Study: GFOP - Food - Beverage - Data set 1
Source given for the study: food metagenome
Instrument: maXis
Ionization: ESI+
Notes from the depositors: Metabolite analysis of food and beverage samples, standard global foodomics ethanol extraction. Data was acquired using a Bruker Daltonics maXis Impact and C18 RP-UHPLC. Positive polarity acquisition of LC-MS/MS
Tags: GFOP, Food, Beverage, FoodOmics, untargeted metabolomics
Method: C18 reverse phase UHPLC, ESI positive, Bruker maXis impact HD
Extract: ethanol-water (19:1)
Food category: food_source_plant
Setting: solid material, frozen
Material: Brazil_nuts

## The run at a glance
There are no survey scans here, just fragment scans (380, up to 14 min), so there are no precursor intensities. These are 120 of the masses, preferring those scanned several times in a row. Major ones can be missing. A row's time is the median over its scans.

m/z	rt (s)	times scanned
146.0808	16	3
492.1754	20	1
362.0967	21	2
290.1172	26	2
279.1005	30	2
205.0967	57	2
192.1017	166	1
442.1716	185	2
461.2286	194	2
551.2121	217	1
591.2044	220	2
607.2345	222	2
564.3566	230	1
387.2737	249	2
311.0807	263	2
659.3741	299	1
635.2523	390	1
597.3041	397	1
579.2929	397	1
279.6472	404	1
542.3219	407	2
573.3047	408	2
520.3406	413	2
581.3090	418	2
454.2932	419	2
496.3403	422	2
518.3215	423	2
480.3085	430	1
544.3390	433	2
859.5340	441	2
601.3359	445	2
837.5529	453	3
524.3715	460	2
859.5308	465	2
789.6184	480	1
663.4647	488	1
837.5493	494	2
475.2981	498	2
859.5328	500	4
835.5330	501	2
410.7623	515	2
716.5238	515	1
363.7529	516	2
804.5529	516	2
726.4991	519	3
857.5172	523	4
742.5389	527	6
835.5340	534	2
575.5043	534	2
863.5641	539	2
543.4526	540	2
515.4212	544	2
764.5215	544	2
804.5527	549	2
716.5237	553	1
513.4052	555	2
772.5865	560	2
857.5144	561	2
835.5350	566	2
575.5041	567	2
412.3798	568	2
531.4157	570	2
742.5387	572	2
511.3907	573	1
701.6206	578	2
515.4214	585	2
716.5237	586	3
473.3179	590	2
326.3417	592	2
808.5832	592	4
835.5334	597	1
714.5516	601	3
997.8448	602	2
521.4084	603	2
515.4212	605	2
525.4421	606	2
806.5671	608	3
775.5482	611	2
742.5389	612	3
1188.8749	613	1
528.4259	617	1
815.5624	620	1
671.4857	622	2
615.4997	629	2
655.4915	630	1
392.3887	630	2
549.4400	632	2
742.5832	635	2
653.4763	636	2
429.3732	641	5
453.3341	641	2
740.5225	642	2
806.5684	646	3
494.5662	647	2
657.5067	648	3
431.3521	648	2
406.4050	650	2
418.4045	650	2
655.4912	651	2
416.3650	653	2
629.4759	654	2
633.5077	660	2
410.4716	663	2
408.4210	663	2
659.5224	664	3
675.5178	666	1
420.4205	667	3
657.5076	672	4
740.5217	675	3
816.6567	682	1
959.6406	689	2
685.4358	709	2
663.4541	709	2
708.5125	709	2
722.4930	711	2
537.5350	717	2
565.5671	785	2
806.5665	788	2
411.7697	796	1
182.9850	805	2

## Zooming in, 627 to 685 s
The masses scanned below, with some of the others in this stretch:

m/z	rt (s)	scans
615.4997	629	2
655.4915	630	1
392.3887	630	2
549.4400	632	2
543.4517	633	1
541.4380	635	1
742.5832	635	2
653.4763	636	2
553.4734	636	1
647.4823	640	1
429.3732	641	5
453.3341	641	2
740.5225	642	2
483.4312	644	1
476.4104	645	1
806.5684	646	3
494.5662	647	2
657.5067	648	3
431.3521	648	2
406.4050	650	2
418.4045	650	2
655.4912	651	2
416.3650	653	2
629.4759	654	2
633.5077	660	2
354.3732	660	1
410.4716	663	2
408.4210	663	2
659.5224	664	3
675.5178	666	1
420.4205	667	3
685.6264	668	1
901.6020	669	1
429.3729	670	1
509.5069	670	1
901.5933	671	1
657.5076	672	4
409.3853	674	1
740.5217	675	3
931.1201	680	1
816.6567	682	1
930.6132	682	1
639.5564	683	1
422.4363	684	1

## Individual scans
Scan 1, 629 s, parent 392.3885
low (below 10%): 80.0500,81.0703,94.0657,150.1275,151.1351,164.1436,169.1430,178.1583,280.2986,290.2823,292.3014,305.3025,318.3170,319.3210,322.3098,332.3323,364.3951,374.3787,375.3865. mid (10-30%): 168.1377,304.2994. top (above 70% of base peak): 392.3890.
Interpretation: C26H50NO+; most likely C26H49NO as [M+H]+. No structure assigned. Estimated probability 0.90.
Peak assignments: m/z 392.3890 precursor | m/z 374.3787 C26H48N+ (loss of H2O) | m/z 364.3951 C25H50N+ (loss of CO) | m/z 332.3323 C23H42N+ (loss of C3H8O) | m/z 322.3098 C21H40NO+ (loss of C5H10) | m/z 304.2994 C21H38N+ (loss of C5H12O) | m/z 290.2823 C20H36N+ | m/z 280.2986 C19H38N+ | m/z 178.1583 C12H20N+ | m/z 168.1377 C10H18NO+ | m/z 164.1436 C11H18N+ | m/z 150.1275 C10H16N+ | m/z 94.0657 C6H8N+ | m/z 81.0703 C6H9+ | m/z 80.0500 C5H6N+

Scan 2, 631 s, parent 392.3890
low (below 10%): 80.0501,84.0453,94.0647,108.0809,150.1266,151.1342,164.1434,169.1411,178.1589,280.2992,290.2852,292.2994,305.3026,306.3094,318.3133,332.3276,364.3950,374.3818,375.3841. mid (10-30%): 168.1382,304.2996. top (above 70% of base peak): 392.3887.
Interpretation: C26H50NO+; most likely C26H49NO as [M+H]+. No structure assigned. Estimated probability 0.90.
Peak assignments: m/z 392.3887 precursor | m/z 364.3950 C25H50N+ (loss of CO) | m/z 318.3133 C22H40N+ (loss of C4H10O) | m/z 304.2996 C21H38N+ (loss of C5H12O) | m/z 292.2994 C20H38N+ | m/z 290.2852 C20H36N+ | m/z 280.2992 C19H38N+ | m/z 178.1589 C12H20N+ | m/z 168.1382 C10H18NO+ | m/z 164.1434 C11H18N+ | m/z 150.1266 C10H16N+ | m/z 108.0809 C7H10N+ | m/z 94.0647 C6H8N+ | m/z 80.0501 C5H6N+

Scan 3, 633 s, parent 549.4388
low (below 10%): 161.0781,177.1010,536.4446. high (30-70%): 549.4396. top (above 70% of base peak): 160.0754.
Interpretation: Tentatively N-lignoceroyl-5-hydroxytryptamide, CCCCCCCCCCCCCCCCCCCCCCCC(=O)NCCc1c[nH]c2ccc(O)cc12 or a related isomer (C34H58N2O2, [M+Na]+). Estimated probability 0.65. Likely class: Indoles and derivatives. This ion alone may not settle the call.
Peak assignments: m/z 549.4396 precursor | m/z 177.1010 C10H13N2O+ | m/z 160.0754 C10H10NO+

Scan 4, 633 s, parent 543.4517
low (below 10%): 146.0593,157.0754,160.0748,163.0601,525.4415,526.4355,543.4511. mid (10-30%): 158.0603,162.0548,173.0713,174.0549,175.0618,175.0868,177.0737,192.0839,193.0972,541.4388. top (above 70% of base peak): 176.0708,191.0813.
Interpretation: C34H59N2O3+; most likely C34H58N2O3 as [M+H]+. No structure assigned. Estimated probability 0.89. Likely class: Indoles and derivatives.
Peak assignments: m/z 543.4511 precursor | m/z 525.4415 C34H57N2O2+ (loss of H2O) | m/z 193.0972 C10H13N2O2+ | m/z 191.0813 C10H11N2O2+ | m/z 176.0708 C10H10NO2+ | m/z 175.0868 C10H11N2O+ | m/z 175.0618 C10H9NO2+• | m/z 174.0549 C10H8NO2+ | m/z 173.0713 C10H9N2O+ | m/z 162.0548 C9H8NO2+ | m/z 160.0748 C10H10NO+ | m/z 158.0603 C10H8NO+ | m/z 146.0593 C9H8NO+
Chance of each structure for C34H58N2O3 [M+H]+: n-lignoceroyl-4,5-dihydroxytryptamine, CCCCCCCCCCCCCCCCCCCCCCCC(=O)NCCc1c[nH]c2ccc(O)c(O)c12: 27% | CCCCCCCCCCCCCCCCCCCCCCCC(=O)NCCc1c[nH]c2cc(O)c(O)cc12 (in silico): 6% | CCCCCCCCCCCCCCCCCCCCCCCC(=O)NCCc1c[nH]c2c(O)cc(O)cc12 (in silico): 4% | N-[2-(4,5-dihydroxy-1H-indol-2-yl)ethyl]tetracosanamide, CCCCCCCCCCCCCCCCCCCCCCCC(=O)NCCc1cc2c(O)c(O)ccc2[nH]1: 4% | something else: 59%

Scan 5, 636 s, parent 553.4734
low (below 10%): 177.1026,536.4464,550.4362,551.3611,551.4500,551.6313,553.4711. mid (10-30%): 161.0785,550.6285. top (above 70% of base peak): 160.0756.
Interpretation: Probably FA 26:1 amide of serotonin, C36H60N2O2, as [M+H]+. Estimated probability 0.73.
Peak assignments: m/z 553.4711 precursor | m/z 536.4464 C36H58NO2+ (loss of NH3) | m/z 177.1026 C10H13N2O+ | m/z 160.0756 C10H10NO+

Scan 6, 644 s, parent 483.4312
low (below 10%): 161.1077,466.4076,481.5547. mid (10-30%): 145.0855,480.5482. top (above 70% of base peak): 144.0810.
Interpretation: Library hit: Tryptamide 482.4; C32H54N2O; [M+H]+; CCCCCCCCCCCCCCCCCCCCCC(=O)NCCc1c[nH]c2ccccc12. Chain, branch and double-bond positions are not determined.
Peak assignments: m/z 161.1077 C10H13N2+ | m/z 144.0810 C10H10N+

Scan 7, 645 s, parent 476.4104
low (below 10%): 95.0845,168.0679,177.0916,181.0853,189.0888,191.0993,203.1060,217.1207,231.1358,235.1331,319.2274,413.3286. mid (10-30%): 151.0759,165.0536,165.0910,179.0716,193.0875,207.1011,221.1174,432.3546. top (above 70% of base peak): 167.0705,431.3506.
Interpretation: Mass differences fit C2H7N to 431.3506. Formula candidates: C30H54NO3+ 0.83. Top candidate: [M+H]+ of C30H53NO3. Assuming C30H54NO3+: peaks explained: 431.3506 C28H47O3+, 319.2274 C20H31O3+, 235.1331 C14H19O3+, 221.1174 C13H17O3+, 217.1207 C14H17O2+, 207.1011 C12H15O3+, 203.1060 C13H15O2+, 181.0853 C10H13O3+, 177.0916 C11H13O2+, 167.0705 C9H11O3+, 165.0910 C10H13O2+, 165.0536 C9H9O3+, 151.0759 C9H11O2+, 95.0845 C7H11+.

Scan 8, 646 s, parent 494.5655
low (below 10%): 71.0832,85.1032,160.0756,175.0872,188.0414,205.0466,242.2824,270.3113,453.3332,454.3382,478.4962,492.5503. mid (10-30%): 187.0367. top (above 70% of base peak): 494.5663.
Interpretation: Best ion formula, uncertain: C34H72N+. This scan alone may not settle the call.

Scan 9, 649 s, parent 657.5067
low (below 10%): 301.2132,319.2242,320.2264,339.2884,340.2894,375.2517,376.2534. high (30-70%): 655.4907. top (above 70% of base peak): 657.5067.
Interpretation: The ion is C39H70NaO6+.

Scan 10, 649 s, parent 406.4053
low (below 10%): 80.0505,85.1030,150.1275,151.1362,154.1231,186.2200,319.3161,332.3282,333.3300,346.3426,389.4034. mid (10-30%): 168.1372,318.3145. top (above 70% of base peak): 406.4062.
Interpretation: Best ion formula, uncertain: C27H52NO+. This scan alone may not settle the call. Estimated probability 0.81.
Peak assignments: m/z 406.4062 precursor | m/z 318.3145 C22H40N+ (loss of C5H12O) | m/z 168.1372 C10H18NO+ | m/z 154.1231 C9H16NO+ | m/z 150.1275 C10H16N+

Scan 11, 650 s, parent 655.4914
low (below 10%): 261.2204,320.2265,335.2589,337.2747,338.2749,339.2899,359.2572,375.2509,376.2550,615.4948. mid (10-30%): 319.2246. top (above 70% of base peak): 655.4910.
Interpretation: C39H68NaO6+; most likely C39H68O6 as [M+Na]+. No structure assigned. Estimated probability 0.77.
Peak assignments: m/z 655.4910 precursor | m/z 339.2899 C21H39O3+ | m/z 337.2747 C21H37O3+ | m/z 335.2589 C21H35O3+

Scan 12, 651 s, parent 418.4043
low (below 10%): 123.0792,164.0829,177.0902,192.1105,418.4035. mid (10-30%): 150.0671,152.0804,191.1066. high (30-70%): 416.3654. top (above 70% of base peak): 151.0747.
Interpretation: Best ion formula, uncertain: C26H53NNaO+. This ion alone may not settle the call. Much of the strong signal is not assigned to this ion.

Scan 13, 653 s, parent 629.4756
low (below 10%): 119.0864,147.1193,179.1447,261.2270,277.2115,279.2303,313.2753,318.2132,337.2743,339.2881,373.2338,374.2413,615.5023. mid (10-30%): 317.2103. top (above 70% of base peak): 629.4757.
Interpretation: Best ion formula, uncertain: C37H66NaO6+.
Peak assignments: m/z 629.4757 precursor | m/z 374.2413 C21H35NaO4+• | m/z 373.2338 C21H34NaO4+ | m/z 337.2743 C21H37O3+ | m/z 317.2103 C20H29O3+

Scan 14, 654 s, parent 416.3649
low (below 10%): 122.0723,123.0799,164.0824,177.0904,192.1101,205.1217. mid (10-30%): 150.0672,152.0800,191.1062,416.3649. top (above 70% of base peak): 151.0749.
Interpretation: Formula candidates: C24H51NO2P+ 0.12.

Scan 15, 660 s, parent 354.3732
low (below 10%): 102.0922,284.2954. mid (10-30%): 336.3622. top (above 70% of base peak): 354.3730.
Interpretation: The ion is C23H48NO+. Estimated probability 0.98.
Peak assignments: m/z 354.3730 precursor | m/z 336.3622 C23H46N+ (loss of H2O) | m/z 284.2954 C18H38NO+ (loss of C5H10)
Chance of each structure for C23H47NO [M+H]+: 1-octadecylpiperidin-4-ol, CCCCCCCCCCCCCCCCCCN1CCC(O)CC1: 5% | N-(3-methylbutyl)octadecanamide, CCCCCCCCCCCCCCCCCC(=O)NCCC(C)C: 3% | amylamine-C18:0, CCCCCCCCCCCCCCCCCC(=O)NCCCCC: 3% | something else: 89%

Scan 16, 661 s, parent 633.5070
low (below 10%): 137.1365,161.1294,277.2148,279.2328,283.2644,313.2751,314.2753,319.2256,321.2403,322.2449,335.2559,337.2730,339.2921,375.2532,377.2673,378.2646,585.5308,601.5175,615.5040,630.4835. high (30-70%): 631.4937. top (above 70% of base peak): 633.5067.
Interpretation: Best ion formula, uncertain: C39H69O6+. This scan alone may not settle the call.

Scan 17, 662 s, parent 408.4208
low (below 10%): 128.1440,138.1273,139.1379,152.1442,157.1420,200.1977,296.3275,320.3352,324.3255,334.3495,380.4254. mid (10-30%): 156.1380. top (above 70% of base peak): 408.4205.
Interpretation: C27H54NO+; most likely C27H53NO as [M+H]+. No structure assigned. Estimated probability 0.81.
Peak assignments: m/z 408.4205 precursor | m/z 380.4254 C26H54N+ (loss of CO) | m/z 324.3255 C21H42NO+ (loss of C6H12) | m/z 156.1380 C9H18NO+ | m/z 138.1273 C9H16N+ | m/z 128.1440 C8H18N+

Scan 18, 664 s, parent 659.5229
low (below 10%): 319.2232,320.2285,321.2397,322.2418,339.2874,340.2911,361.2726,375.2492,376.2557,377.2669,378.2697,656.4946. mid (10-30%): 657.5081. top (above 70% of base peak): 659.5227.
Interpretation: The ion is C39H72NaO6+.

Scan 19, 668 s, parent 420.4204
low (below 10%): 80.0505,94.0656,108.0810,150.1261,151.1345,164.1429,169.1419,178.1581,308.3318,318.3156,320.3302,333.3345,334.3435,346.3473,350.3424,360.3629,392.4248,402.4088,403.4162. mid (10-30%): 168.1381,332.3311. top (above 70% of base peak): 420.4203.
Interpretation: C28H54NO+ fits the precursor's mass; [M+H]+ of C28H53NO. Structure not assigned.
Peak assignments: m/z 420.4203 precursor | m/z 402.4088 C28H52N+ (loss of H2O) | m/z 392.4248 C27H54N+ (loss of CO) | m/z 360.3629 C25H46N+ (loss of C3H8O) | m/z 350.3424 C23H44NO+ (loss of C5H10) | m/z 346.3473 C24H44N+ (loss of C4H10O) | m/z 332.3311 C23H42N+ (loss of C5H12O) | m/z 320.3302 C22H42N+ | m/z 318.3156 C22H40N+ | m/z 308.3318 C21H42N+ | m/z 178.1581 C12H20N+ | m/z 168.1381 C10H18NO+ | m/z 164.1429 C11H18N+ | m/z 108.0810 C7H10N+ | m/z 94.0656 C6H8N+

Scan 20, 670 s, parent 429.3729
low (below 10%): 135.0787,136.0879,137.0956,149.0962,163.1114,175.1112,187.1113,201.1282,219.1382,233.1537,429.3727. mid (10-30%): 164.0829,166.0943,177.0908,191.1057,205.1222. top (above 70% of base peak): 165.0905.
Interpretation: C29H49O2+; most likely C29H48O2 as [M+H]+. No structure assigned. Estimated probability 0.74. Likely class: Prenol lipids.
Peak assignments: m/z 429.3727 precursor | m/z 219.1382 C14H19O2+ | m/z 205.1222 C13H17O2+ | m/z 191.1057 C12H15O2+ | m/z 177.0908 C11H13O2+ | m/z 165.0905 C10H13O2+ | m/z 164.0829 C10H12O2+• | m/z 163.1114 C11H15O+ | m/z 149.0962 C10H13O+ | m/z 137.0956 C9H13O+

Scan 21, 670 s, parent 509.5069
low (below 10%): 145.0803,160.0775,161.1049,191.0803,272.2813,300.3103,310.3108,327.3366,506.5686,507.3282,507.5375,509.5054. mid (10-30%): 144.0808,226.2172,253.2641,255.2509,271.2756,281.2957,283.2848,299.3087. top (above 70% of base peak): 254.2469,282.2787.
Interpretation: C32H65N2O2+; most likely C32H64N2O2 as [M+H]+. No structure assigned. Estimated probability 0.94. Likely class: Fatty Acyls.
Peak assignments: m/z 509.5054 precursor | m/z 310.3108 C20H40NO+ | m/z 282.2787 C18H36NO+ | m/z 281.2957 C18H37N2+ | m/z 254.2469 C16H32NO+ | m/z 253.2641 C16H33N2+ | m/z 226.2172 C14H28NO+
Chance of each structure for C32H64N2O2 [M+H]+: N-[2-(tetradecanoylamino)ethyl]hexadecanamide, CCCCCCCCCCCCCCCC(=O)NCCNC(=O)CCCCCCCCCCCCC: 50% | something else: 50%

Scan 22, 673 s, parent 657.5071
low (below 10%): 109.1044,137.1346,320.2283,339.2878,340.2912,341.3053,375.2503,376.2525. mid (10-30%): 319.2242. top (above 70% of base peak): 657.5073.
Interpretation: Best ion formula, uncertain: C39H70NaO6+.
Peak assignments: m/z 657.5073 precursor | m/z 341.3053 C21H41O3+ | m/z 319.2242 C18H32NaO3+

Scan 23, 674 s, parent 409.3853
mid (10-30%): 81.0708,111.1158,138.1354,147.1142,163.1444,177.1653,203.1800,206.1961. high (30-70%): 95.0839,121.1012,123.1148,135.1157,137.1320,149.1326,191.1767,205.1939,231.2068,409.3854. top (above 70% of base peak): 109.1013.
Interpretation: The ion at 205.1939 would be the monomer if this is a proton-bound dimer. Low-mass fragments fit 149.1326 C11H17+, 137.1320 C10H17+, 135.1157 C10H15+, 121.1012 C9H13+, 111.1158 C8H15+, 109.1013 C8H13+. Formula candidates: C30H49+ 0.47.

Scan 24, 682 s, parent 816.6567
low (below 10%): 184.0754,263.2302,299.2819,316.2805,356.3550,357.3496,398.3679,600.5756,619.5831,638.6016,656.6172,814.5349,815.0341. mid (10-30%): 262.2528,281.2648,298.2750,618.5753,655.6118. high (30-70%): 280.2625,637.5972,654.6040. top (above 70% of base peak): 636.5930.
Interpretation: Tentatively the lipid HexCer 40:1;O4 (C46H89NO10, [M+H]+). Estimated probability 0.67.
Peak assignments: m/z 654.6040 C40H80NO5+ | m/z 636.5930 C40H78NO4+ | m/z 619.5831 C44H75O+ | m/z 618.5753 C44H74O+• | m/z 298.2750 C18H36NO2+ | m/z 280.2625 C18H34NO+ | m/z 262.2528 C18H32N+ | m/z 184.0754 C12H10NO+

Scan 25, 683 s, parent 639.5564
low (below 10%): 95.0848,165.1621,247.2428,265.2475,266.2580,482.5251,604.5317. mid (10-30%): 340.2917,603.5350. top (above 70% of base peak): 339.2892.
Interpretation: Best ion formula, uncertain: C39H75O6+.
Peak assignments: m/z 603.5350 C39H71O4+ (loss of 2 H2O) | m/z 339.2892 C21H39O3+ | m/z 247.2428 C18H31+

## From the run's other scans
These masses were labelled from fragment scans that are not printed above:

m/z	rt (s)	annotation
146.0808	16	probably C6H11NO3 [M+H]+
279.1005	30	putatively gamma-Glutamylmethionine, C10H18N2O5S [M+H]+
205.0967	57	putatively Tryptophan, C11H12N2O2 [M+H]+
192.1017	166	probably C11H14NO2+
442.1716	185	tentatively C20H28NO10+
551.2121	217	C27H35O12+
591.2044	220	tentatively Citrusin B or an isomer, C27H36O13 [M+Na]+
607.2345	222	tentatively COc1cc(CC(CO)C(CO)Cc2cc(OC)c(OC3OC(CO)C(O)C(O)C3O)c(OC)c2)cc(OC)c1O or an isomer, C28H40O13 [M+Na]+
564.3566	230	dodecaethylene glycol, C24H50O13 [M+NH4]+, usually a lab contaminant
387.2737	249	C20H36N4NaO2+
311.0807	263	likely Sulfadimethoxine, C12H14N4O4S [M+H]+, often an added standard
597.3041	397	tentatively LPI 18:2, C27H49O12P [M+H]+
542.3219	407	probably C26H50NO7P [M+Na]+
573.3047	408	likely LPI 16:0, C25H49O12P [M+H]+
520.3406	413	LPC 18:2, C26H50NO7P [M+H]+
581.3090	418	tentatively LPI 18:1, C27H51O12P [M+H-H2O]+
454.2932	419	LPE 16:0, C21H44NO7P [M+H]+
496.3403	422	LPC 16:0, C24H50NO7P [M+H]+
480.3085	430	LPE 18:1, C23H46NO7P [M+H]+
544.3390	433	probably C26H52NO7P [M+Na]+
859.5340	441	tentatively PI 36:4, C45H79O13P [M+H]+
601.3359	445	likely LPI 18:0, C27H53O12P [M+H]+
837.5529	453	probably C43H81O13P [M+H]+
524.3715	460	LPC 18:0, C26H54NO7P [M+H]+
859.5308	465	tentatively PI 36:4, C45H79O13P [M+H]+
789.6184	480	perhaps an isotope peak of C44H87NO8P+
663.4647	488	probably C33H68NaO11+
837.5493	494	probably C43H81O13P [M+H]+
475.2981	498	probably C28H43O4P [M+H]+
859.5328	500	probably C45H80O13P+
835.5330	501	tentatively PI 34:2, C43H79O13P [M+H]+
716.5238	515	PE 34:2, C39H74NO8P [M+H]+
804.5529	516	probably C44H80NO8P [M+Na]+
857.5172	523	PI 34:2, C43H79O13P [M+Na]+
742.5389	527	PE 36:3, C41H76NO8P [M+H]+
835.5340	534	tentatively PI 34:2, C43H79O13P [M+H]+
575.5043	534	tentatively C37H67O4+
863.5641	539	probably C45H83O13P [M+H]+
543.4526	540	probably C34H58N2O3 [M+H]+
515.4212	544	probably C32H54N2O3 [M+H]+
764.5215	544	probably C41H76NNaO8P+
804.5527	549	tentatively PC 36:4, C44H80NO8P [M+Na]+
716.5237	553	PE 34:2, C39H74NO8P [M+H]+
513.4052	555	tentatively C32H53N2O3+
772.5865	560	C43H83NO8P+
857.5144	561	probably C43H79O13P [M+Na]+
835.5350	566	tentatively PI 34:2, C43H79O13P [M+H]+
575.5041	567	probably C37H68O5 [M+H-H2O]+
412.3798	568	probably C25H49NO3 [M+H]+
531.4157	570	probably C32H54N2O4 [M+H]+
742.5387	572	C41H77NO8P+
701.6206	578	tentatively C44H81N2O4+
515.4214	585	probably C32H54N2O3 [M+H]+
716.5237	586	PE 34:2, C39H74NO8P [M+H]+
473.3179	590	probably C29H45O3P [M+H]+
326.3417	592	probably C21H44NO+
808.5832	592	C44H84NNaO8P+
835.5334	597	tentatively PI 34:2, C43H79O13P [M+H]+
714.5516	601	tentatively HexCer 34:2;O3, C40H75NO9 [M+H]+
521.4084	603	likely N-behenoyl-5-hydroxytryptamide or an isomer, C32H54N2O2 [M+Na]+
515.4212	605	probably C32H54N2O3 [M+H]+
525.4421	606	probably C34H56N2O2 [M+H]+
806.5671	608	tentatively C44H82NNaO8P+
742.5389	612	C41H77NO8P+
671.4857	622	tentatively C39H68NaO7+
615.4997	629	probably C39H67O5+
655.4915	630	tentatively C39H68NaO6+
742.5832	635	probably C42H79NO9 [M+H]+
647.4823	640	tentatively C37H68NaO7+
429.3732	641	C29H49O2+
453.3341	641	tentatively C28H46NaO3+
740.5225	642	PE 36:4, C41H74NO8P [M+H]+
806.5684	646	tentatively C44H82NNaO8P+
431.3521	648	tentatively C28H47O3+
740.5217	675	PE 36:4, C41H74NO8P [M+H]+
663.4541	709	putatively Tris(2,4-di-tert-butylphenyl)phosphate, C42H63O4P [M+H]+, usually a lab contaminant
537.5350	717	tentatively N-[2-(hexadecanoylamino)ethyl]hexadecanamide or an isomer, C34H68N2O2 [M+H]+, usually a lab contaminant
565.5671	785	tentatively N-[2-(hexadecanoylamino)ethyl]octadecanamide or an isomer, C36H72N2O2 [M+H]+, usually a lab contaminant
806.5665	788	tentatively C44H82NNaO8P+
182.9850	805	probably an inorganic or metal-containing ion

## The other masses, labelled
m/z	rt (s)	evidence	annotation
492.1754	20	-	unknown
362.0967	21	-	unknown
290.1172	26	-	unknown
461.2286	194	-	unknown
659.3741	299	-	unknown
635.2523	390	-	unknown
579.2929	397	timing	probably [M+H-H2O]+ of the molecule that gives 597.3041 (tentatively LPI 18:2)
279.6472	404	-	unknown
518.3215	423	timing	probably [M+Na]+ of the molecule that gives 496.3403 (LPC 16:0)
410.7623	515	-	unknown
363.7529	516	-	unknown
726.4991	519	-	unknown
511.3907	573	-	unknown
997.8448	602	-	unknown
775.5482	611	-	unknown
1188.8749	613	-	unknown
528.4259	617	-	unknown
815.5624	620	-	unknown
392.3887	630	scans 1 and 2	probably C26H49NO [M+H]+
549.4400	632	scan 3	tentatively N-lignoceroyl-5-hydroxytryptamide or an isomer, C34H58N2O2 [M+Na]+
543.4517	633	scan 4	probably C34H58N2O3 [M+H]+
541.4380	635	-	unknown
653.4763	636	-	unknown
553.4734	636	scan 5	likely FA 26:1 amide of serotonin, C36H60N2O2 [M+H]+
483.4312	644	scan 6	putatively Tryptamide 482.4 or an isomer, C32H54N2O [M+H]+
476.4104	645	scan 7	unknown
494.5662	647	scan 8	tentatively C34H72N+
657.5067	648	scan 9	probably C39H70NaO6+
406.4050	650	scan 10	tentatively C27H52NO+
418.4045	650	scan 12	tentatively C26H53NNaO+ (the spectrum may be mixed)
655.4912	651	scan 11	probably C39H68O6 [M+Na]+
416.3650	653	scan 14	unknown
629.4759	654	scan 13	tentatively C37H66NaO6+
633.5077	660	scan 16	tentatively C39H69O6+
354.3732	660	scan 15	C23H48NO+
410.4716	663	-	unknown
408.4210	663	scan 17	probably C27H53NO [M+H]+
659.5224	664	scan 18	probably C39H72NaO6+
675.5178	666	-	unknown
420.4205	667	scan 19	probably C28H53NO [M+H]+
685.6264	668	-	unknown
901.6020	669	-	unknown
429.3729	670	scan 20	probably C29H48O2 [M+H]+
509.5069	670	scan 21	probably C32H64N2O2 [M+H]+
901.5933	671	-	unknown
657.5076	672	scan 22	tentatively C39H70NaO6+
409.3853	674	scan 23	unknown
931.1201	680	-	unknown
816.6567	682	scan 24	tentatively HexCer 40:1;O4, C46H89NO10 [M+H]+
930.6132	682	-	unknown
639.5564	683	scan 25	tentatively C39H75O6+
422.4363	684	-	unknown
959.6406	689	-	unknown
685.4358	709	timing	probably [M+Na]+ of the molecule that gives 663.4541 (putatively Tris(2,4-di-tert-butylphenyl)phosphate), usually a lab contaminant
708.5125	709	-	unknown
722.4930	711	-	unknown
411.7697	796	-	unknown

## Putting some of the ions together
- At 397 s, 2 masses probably come from one molecule, tentatively LPI 18:2 (C27H49O12P): 597.3041 [M+H]+ and 579.2929 [M+H-H2O]+.
- At 422 s, 2 masses probably come from one molecule, LPC 16:0 (C24H50NO7P): 496.3403 [M+H]+ and 518.3215 [M+Na]+.
- At 709 s, 2 masses probably come from one molecule, putatively Tris(2,4-di-tert-butylphenyl)phosphate (C42H63O4P), usually a lab contaminant: 663.4541 [M+H]+ and 685.4358 [M+Na]+.